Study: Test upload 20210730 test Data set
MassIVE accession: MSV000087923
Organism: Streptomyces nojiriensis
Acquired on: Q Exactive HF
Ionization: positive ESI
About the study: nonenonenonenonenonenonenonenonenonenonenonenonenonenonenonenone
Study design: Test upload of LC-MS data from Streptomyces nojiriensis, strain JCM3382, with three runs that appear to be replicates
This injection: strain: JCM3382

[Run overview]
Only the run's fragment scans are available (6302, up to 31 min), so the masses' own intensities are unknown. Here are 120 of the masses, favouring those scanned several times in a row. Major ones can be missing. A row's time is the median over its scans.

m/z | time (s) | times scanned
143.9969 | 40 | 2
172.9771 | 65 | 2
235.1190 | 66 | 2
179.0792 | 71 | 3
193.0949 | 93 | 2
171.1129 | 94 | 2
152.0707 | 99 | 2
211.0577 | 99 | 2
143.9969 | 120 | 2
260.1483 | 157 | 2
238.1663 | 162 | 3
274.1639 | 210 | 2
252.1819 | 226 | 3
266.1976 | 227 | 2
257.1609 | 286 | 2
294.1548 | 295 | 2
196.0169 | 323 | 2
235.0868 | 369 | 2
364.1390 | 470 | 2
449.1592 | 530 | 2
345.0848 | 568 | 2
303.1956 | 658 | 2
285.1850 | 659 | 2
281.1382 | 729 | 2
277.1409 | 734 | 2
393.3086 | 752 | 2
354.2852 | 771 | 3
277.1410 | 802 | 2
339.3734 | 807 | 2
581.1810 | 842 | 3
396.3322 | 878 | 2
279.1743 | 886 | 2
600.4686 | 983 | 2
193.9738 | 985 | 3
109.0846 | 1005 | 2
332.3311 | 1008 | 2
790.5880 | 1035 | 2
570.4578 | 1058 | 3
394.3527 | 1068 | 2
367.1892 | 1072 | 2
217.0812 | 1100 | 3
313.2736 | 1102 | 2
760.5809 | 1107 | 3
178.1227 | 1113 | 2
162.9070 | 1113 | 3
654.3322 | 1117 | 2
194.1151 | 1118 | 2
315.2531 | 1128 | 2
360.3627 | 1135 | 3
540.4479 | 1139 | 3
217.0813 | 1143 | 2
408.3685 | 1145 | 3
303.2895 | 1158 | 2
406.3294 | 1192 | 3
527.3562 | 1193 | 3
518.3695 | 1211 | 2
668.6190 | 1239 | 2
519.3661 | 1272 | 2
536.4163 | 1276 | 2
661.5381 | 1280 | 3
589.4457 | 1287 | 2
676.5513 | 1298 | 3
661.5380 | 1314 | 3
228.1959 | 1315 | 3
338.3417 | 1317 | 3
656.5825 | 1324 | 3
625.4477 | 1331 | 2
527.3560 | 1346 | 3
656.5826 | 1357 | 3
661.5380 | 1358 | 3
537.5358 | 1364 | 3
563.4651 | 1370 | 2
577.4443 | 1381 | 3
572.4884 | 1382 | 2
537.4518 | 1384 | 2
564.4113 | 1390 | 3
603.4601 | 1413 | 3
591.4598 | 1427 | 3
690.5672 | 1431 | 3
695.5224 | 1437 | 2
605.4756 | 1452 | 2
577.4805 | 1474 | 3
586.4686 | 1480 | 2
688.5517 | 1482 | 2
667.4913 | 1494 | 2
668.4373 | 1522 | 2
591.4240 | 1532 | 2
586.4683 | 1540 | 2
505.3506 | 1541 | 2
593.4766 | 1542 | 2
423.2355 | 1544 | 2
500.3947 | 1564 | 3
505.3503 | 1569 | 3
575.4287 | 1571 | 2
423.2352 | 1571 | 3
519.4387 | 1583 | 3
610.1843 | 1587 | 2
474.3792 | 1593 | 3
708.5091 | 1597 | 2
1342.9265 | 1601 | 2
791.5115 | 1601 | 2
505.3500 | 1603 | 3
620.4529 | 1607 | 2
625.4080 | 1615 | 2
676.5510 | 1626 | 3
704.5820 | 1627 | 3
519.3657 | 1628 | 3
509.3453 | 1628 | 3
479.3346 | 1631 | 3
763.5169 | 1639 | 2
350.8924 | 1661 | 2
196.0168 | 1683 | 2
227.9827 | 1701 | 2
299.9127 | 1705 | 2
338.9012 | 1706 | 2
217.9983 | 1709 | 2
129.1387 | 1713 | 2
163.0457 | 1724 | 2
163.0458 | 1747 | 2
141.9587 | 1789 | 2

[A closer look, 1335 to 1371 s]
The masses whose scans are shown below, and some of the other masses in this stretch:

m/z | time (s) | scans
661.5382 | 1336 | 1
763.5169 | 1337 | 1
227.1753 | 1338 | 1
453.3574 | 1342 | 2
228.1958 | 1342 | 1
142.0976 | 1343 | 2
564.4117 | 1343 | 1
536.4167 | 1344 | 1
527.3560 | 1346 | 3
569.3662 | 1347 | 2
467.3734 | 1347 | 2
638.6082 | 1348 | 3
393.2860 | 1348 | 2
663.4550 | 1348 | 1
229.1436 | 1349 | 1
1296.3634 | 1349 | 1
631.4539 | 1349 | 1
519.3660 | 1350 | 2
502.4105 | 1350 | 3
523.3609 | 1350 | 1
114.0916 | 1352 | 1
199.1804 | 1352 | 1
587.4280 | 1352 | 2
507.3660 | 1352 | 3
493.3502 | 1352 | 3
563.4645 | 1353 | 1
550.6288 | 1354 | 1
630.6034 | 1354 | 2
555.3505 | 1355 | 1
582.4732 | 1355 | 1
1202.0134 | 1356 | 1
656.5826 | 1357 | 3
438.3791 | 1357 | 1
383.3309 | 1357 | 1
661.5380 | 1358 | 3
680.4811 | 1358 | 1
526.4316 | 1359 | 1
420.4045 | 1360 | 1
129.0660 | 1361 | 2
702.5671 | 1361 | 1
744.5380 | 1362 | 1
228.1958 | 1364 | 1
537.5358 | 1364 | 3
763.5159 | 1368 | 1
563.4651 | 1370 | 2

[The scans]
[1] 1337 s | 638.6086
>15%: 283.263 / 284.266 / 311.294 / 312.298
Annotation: Tentative composition C40H80NO4+.
Annotated peaks:
  283.263 C18H35O2+
  311.294 C20H39O2+

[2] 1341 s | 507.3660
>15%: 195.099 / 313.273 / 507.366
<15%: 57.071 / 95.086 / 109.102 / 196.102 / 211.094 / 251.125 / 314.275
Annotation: Tentative composition C28H52NaO6+.
Annotated peaks:
  57.071 C4H9+
  95.086 C7H11+
  109.102 C8H13+
  195.099 C9H16NaO3+
  211.094 C9H16NaO4+
  251.125 C12H20NaO4+
  313.273 C19H37O3+
  507.366 C28H52NaO6+ precursor

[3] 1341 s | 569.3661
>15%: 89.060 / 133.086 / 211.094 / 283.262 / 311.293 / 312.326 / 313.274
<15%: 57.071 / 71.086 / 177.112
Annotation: Fragments with one fitting formula: 133.086 C6H13O3+, 89.060 C4H9O2+. Possible markers: 133.086 (polyethylene glycol unit), 89.060 (polyethylene glycol unit).

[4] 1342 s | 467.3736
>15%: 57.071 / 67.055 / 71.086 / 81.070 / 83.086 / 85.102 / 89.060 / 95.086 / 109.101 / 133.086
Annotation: Tentative composition C28H51O5+.
Annotated peaks:
  57.071 C4H9+
  67.055 C5H7+
  71.086 C5H11+
  81.070 C6H9+
  83.086 C6H11+
  85.102 C6H13+
  95.086 C7H11+
  109.101 C8H13+

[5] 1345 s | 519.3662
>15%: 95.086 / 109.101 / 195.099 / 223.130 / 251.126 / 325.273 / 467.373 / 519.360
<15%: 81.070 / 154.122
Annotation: Fragments with one fitting formula: 109.101 C8H13+, 95.086 C7H11+, 81.070 C6H9+.

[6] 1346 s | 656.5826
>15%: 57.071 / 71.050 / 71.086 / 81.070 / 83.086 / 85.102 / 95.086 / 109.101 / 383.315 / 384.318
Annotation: Ion formula C39H78NO6+; adduct and structure open. Likely class: Glycerolipids.
Annotated peaks:
  57.071 C4H9+
  71.050 C4H7O+
  71.086 C5H11+
  81.070 C6H9+
  83.086 C6H11+
  85.102 C6H13+
  95.086 C7H11+
  109.101 C8H13+

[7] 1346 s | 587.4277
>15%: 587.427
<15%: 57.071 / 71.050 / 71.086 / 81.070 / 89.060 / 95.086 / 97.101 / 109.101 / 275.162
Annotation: Fragments with one fitting formula: 109.101 C8H13+, 97.101 C7H13+, 95.086 C7H11+, 89.060 C4H9O2+, 81.070 C6H9+, 71.086 C5H11+. Possible markers: 89.060 (polyethylene glycol unit).

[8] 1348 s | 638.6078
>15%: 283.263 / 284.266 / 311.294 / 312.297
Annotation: Tentative composition C40H80NO4+.
Annotated peaks:
  283.263 C18H35O2+
  311.294 C20H39O2+

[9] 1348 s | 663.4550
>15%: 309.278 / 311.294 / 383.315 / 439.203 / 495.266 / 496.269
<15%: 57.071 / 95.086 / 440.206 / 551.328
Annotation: Tentative composition C42H64O4P+.

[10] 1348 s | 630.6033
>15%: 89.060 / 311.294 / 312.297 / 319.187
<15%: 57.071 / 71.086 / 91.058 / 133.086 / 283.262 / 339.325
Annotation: Fragments with one fitting formula: 133.086 C6H13O3+, 89.060 C4H9O2+. Possible markers: 89.060 (polyethylene glycol unit).

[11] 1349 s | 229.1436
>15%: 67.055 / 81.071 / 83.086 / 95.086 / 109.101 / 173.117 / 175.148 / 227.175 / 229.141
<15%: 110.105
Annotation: Tentative composition C12H21O4+.
Annotated peaks:
  67.055 C5H7+
  81.071 C6H9+
  83.086 C6H11+
  95.086 C7H11+
  109.101 C8H13+
  173.117 C9H17O3+ loss of C3H4O
  229.141 C12H21O4+ precursor

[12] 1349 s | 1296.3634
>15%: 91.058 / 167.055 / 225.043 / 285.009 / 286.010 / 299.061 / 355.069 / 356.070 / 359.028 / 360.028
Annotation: Likely siloxane background ion.

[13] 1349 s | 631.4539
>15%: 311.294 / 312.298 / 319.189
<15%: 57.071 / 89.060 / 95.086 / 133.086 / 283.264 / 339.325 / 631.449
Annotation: Fragments with one fitting formula: 133.086 C6H13O3+, 95.086 C7H11+, 89.060 C4H9O2+.

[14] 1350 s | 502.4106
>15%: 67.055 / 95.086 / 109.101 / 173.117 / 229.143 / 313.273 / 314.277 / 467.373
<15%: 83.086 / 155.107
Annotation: Tentative composition C28H56NO6+.
Annotated peaks:
  67.055 C5H7+
  83.086 C6H11+
  95.086 C7H11+
  109.101 C8H13+
  155.107 C9H15O2+
  173.117 C9H17O3+
  229.143 C12H21O4+
  313.273 C19H37O3+

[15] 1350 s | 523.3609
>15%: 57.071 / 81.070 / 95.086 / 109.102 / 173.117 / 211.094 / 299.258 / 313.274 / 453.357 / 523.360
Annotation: Tentative composition C28H52NaO7+. The call may need more than this one scan.
Annotated peaks:
  57.071 C4H9+
  81.070 C6H9+
  95.086 C7H11+
  109.102 C8H13+
  173.117 C9H17O3+
  211.094 C9H16NaO4+
  299.258 C18H35O3+
  313.274 C19H37O3+
  453.357 C27H49O5+ loss of CH3NaO2
  523.360 C28H52NaO7+ precursor

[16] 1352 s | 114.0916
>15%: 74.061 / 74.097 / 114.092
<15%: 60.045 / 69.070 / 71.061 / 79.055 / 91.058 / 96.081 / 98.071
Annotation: Tentative composition C6H12NO+.
Annotated peaks:
  60.045 C2H6NO+ loss of C4H6
  69.070 C5H9+ loss of CH3NO
  74.061 C3H8NO+ loss of C3H4
  79.055 C6H7+ loss of H2O + NH3
  96.081 C6H10N+ loss of H2O
  114.092 C6H12NO+ precursor

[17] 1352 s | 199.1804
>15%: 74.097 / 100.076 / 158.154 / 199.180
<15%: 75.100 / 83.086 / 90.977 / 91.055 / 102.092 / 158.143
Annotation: Ion C11H23N2O+, likely [M+H]+ of C11H22N2O; structure open. Likely class: Organic carbonic acids and derivatives.
Possible structures for C11H22N2O [M+H]+ (probability):
  0.30 3-cyclohexyl-1,1-diethylurea, CCN(CC)C(=O)NC1CCCCC1
  0.70 not listed
Annotated peaks:
  74.097 C4H12N+
  83.086 C6H11+
  91.055 C7H7+
  100.076 C5H10NO+ loss of C6H13N
  102.092 C5H12NO+ loss of C6H11N
  158.154 C9H20NO+ loss of C2H3N
  199.180 C11H23N2O+ precursor

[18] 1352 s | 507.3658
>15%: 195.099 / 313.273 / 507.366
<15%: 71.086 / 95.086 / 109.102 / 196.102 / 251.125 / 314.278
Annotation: Tentative composition C28H52NaO6+.
Annotated peaks:
  71.086 C5H11+
  95.086 C7H11+
  109.102 C8H13+
  195.099 C9H16NaO3+
  313.273 C19H37O3+
  507.366 C28H52NaO6+ precursor

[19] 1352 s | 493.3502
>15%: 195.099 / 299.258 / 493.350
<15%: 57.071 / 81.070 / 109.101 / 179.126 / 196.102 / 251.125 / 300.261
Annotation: Tentative composition C27H50NaO6+.
Annotated peaks:
  57.071 C4H9+
  81.070 C6H9+
  109.101 C8H13+
  195.099 C9H16NaO3+
  251.125 C12H20NaO4+
  299.258 C18H35O3+
  493.350 C27H50NaO6+ precursor

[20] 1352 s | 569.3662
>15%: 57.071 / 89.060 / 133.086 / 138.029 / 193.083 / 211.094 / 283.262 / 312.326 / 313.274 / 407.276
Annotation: Fragments with one fitting formula: 133.086 C6H13O3+, 89.060 C4H9O2+. Possible markers: 133.086 (polyethylene glycol unit), 89.060 (polyethylene glycol unit).

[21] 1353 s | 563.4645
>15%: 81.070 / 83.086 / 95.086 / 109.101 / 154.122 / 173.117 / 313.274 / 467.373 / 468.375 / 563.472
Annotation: Fragments with one fitting formula: 173.117 C9H17O3+, 109.101 C8H13+, 95.086 C7H11+, 83.086 C6H11+, 81.070 C6H9+. Tentative formulas, best first: C30H63N2O7+, score 0.12.

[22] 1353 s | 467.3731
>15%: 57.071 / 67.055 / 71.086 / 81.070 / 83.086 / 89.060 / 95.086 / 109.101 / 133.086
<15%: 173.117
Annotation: Tentative composition C28H51O5+.
Annotated peaks:
  57.071 C4H9+
  67.055 C5H7+
  71.086 C5H11+
  81.070 C6H9+
  83.086 C6H11+
  95.086 C7H11+
  109.101 C8H13+
  173.117 C9H17O3+

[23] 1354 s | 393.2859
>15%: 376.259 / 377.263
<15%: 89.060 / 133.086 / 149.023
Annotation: Tentative composition C21H37N4O3+.

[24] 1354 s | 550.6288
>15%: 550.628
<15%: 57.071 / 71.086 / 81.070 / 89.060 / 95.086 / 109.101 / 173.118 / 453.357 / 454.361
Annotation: Tentative composition C38H80N+.

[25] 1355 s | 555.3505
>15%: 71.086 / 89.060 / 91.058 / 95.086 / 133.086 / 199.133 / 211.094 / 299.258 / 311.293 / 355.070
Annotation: Tentative composition C26H47N6O7+. The call may need more than this one scan.
Annotated peaks:
  71.086 C5H11+
  95.086 C7H11+
  199.133 C11H19O3+
  211.094 C7H11N6O2+
  311.293 C16H35N6+

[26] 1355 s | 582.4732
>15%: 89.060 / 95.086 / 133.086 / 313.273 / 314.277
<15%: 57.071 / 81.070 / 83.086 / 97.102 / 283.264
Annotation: Tentative composition C34H64NO6+.

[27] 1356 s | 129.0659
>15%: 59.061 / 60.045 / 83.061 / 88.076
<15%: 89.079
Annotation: Ion formula C5H9N2O2+; adduct and structure open. Some main peaks are unassigned, so the spectrum may be mixed.

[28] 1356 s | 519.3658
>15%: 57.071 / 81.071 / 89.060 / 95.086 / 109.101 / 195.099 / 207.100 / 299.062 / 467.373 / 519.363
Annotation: Fragments with one fitting formula: 109.101 C8H13+, 95.086 C7H11+, 89.060 C4H9O2+, 81.071 C6H9+. Possible markers: 89.060 (polyethylene glycol unit).

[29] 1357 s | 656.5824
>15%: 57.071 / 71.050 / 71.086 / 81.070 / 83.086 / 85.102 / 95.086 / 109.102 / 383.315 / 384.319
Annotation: Ion C39H78NO6+, likely [M+NH4]+ of C39H74O6; structure open. Likely class: Glycerolipids.
Annotated peaks:
  57.071 C4H9+
  71.050 C4H7O+
  71.086 C5H11+
  81.070 C6H9+
  83.086 C6H11+
  85.102 C6H13+
  95.086 C7H11+
  109.102 C8H13+
  383.315 C23H43O4+

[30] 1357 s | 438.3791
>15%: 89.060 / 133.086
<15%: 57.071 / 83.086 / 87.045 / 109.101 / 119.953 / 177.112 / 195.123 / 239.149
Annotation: Ion C23H52NO6+, likely [M+NH4]+ of C23H48O6; structure open. Likely class: Organooxygen compounds.
Possible structures for C23H48O6 [M+NH4]+ (probability):
  0.13 2-[2-[2-[2-(2-tridecoxyethoxy)ethoxy]ethoxy]ethoxy]ethanol, CCCCCCCCCCCCCOCCOCCOCCOCCOCCO
  0.08 CCCCCCCCCCCC(C)OCCOCCOCCOCCOCCO (in silico)
  0.03 CCCCCCCC(CCCCC)OCCOCCOCCOCCOCCO
  0.76 not listed
Annotated peaks:
  57.071 C4H9+
  83.086 C6H11+
  87.045 C4H7O2+
  109.101 C8H13+
  195.123 C8H19O5+
  239.149 C10H23O6+

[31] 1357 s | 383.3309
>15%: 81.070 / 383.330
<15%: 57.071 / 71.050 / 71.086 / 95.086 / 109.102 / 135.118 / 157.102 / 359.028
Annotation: Ion C27H43O+, likely [M+H]+ of C27H42O; structure open.
Possible structures for C27H42O [M+H]+ (probability):
  0.17 3,5-cholestadien-7-one, CC(C)CCCC(C)C1CCC2C3C(=O)C=C4C=CCCC4(C)C3CCC12C
  0.06 CC(C)CCCC(C)C1CCC2C3C(C=O)=C4C=CCCC4(C)C3CCC12C
  0.04 CC(C)CCCC(C)C1CCC2C3C=CC4=CCCC(=O)C4(C)C3CCC12C
  0.73 not listed
Annotated peaks:
  57.071 C4H9+
  71.050 C4H7O+
  71.086 C5H11+
  81.070 C6H9+
  95.086 C7H11+
  109.102 C8H13+
  135.118 C10H15+
  157.102 C12H13+
  383.330 C27H43O+ precursor

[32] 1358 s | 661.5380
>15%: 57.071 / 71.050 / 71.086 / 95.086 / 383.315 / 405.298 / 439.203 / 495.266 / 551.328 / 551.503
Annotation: Appears at about the same time as scan 29, and the two masses fit one molecule, C39H74O6, as [M+NH4]+ there and [M+Na]+ here. So this ion is probably C39H74NaO6+.
Annotated peaks:
  57.071 C4H9+
  71.050 C4H7O+
  71.086 C5H11+
  95.086 C7H11+
  383.315 C23H43O4+
  405.298 C23H42NaO4+
  551.503 C33H68NaO4+

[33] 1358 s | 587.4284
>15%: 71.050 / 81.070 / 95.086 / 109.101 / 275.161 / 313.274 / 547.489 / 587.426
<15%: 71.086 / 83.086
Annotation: Fragments with one fitting formula: 109.101 C8H13+, 95.086 C7H11+, 83.086 C6H11+, 81.070 C6H9+, 71.086 C5H11+.

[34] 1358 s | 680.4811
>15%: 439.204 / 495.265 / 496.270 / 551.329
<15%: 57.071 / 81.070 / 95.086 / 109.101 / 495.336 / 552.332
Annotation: Tentative composition C42H67NO4P+.

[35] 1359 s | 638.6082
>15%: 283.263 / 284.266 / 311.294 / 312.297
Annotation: Tentative composition C40H80NO4+.

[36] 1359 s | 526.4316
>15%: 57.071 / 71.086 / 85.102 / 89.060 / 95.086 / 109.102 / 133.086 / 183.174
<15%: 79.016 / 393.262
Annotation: Ion C27H60NO8+, likely [M+NH4]+ of C27H56O8; structure open.
Annotated peaks:
  57.071 C4H9+
  71.086 C5H11+
  85.102 C6H13+
  95.086 C7H11+
  109.102 C8H13+
  183.174 C12H23O+

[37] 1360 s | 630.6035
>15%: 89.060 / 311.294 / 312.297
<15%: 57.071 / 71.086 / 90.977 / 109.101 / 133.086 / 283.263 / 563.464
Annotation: Fragments with one fitting formula: 133.086 C6H13O3+, 109.101 C8H13+, 89.060 C4H9O2+. Possible markers: 89.060 (polyethylene glycol unit).

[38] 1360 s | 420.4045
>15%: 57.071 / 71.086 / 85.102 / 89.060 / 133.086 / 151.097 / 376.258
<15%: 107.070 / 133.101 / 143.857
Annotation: Ion C24H54NO4+, likely [M+NH4]+ of C24H50O4; structure open. Likely class: Organooxygen compounds.
Possible structures for C24H50O4 [M+NH4]+ (probability):
  0.46 2-[2-(2-octadecoxyethoxy)ethoxy]ethanol, CCCCCCCCCCCCCCCCCCOCCOCCOCCO
  0.06 CC(C)CCCCCCCCCCCCCCCOCCOCCOCCO (in silico)
  0.48 not listed
Annotated peaks:
  57.071 C4H9+
  71.086 C5H11+
  85.102 C6H13+
  107.070 C4H11O3+
  133.101 C10H13+
  151.097 C6H15O4+

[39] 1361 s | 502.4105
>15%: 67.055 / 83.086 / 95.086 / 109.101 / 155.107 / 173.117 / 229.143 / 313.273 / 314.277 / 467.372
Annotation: Ion formula C28H56NO6+; adduct and structure open.
Annotated peaks:
  67.055 C5H7+
  83.086 C6H11+
  95.086 C7H11+
  109.101 C8H13+
  155.107 C9H15O2+
  173.117 C9H17O3+
  229.143 C12H21O4+

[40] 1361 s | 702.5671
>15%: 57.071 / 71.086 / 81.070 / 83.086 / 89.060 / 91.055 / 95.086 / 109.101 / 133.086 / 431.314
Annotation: Ion C43H76NO6+, likely [M+NH4]+ of C43H72O6; structure open.
Annotated peaks:
  57.071 C4H9+
  71.086 C5H11+
  81.070 C6H9+
  83.086 C6H11+
  91.055 C7H7+
  95.086 C7H11+
  109.101 C8H13+

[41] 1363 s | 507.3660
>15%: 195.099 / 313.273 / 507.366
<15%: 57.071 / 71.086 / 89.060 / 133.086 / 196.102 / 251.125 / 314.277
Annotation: Tentative composition C28H52NaO6+.
Annotated peaks:
  57.071 C4H9+
  71.086 C5H11+
  195.099 C9H16NaO3+
  507.366 C28H52NaO6+ precursor

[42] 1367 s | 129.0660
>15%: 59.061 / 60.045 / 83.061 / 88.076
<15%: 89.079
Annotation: Ion formula C5H9N2O2+; adduct and structure open. Some main peaks are unassigned, so the spectrum may be mixed.

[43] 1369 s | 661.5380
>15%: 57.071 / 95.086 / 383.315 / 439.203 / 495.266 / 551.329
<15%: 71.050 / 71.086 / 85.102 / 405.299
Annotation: This mass peaks at the same time as that of scan 29, and together they fit one molecule, C39H74O6, as [M+NH4]+ there and [M+Na]+ here. That would make the ion C39H74NaO6+.

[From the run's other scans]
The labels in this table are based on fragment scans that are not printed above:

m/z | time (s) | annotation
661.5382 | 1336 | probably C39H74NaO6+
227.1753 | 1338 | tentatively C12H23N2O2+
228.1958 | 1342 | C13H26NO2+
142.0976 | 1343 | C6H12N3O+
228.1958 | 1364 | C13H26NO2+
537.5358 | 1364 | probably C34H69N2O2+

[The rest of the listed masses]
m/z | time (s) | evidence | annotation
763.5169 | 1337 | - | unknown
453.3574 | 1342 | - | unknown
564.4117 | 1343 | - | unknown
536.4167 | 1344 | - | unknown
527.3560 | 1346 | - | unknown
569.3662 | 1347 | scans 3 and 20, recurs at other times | unknown (perhaps background, or a peak's tail)
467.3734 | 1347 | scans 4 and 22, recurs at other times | tentatively C28H51O5+ (perhaps background, or a peak's tail)
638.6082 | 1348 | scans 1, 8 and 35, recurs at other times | tentatively C40H80NO4+ (perhaps background, or a peak's tail)
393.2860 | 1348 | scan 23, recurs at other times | tentatively C21H37N4O3+ (perhaps background, or a peak's tail)
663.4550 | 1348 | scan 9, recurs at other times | tentatively C42H64O4P+ (perhaps background, or a peak's tail)
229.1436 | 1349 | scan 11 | tentatively C12H21O4+
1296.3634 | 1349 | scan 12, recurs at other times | probably a siloxane background ion (perhaps background, or a peak's tail)
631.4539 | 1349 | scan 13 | unknown
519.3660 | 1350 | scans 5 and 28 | unknown
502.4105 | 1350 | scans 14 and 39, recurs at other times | tentatively C28H56NO6+ (perhaps background, or a peak's tail)
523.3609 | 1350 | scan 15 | tentatively C28H52NaO7+
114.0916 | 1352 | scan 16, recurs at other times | tentatively C6H12NO+ (perhaps background, or a peak's tail)
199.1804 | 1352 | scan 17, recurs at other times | probably C11H22N2O [M+H]+ (perhaps background, or a peak's tail)
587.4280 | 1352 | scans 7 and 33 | unknown
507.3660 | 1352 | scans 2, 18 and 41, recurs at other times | tentatively C28H52NaO6+ (perhaps background, or a peak's tail)
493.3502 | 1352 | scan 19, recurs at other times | tentatively C27H50NaO6+ (perhaps background, or a peak's tail)
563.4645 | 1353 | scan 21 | unknown
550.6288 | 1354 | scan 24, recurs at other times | tentatively C38H80N+ (perhaps background, or a peak's tail)
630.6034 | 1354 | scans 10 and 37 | unknown
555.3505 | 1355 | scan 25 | tentatively C26H47N6O7+
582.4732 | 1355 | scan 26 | tentatively C34H64NO6+
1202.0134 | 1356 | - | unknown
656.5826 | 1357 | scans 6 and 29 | probably C39H74O6 [M+NH4]+
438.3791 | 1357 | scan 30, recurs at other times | probably C23H48O6 [M+NH4]+ (perhaps background, or a peak's tail)
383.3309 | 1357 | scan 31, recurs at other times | probably C27H42O [M+H]+ (perhaps background, or a peak's tail)
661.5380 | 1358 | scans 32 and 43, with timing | probably [M+Na]+ of the molecule that gives 656.5826 (C39H74O6)
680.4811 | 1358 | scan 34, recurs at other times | tentatively C42H67NO4P+ (perhaps background, or a peak's tail)
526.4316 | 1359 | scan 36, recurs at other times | probably C27H56O8 [M+NH4]+ (perhaps background, or a peak's tail)
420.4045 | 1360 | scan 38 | probably C24H50O4 [M+NH4]+
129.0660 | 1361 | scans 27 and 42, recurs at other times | probably C5H9N2O2+ (the spectrum may be mixed) (perhaps background, or a peak's tail)
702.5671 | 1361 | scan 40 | probably C43H72O6 [M+NH4]+
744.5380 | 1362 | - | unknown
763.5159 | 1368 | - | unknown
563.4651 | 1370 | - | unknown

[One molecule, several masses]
- At 1357 s, 2 masses probably come from one molecule, C39H74O6: 656.5826 [M+NH4]+ and 661.5380 [M+Na]+.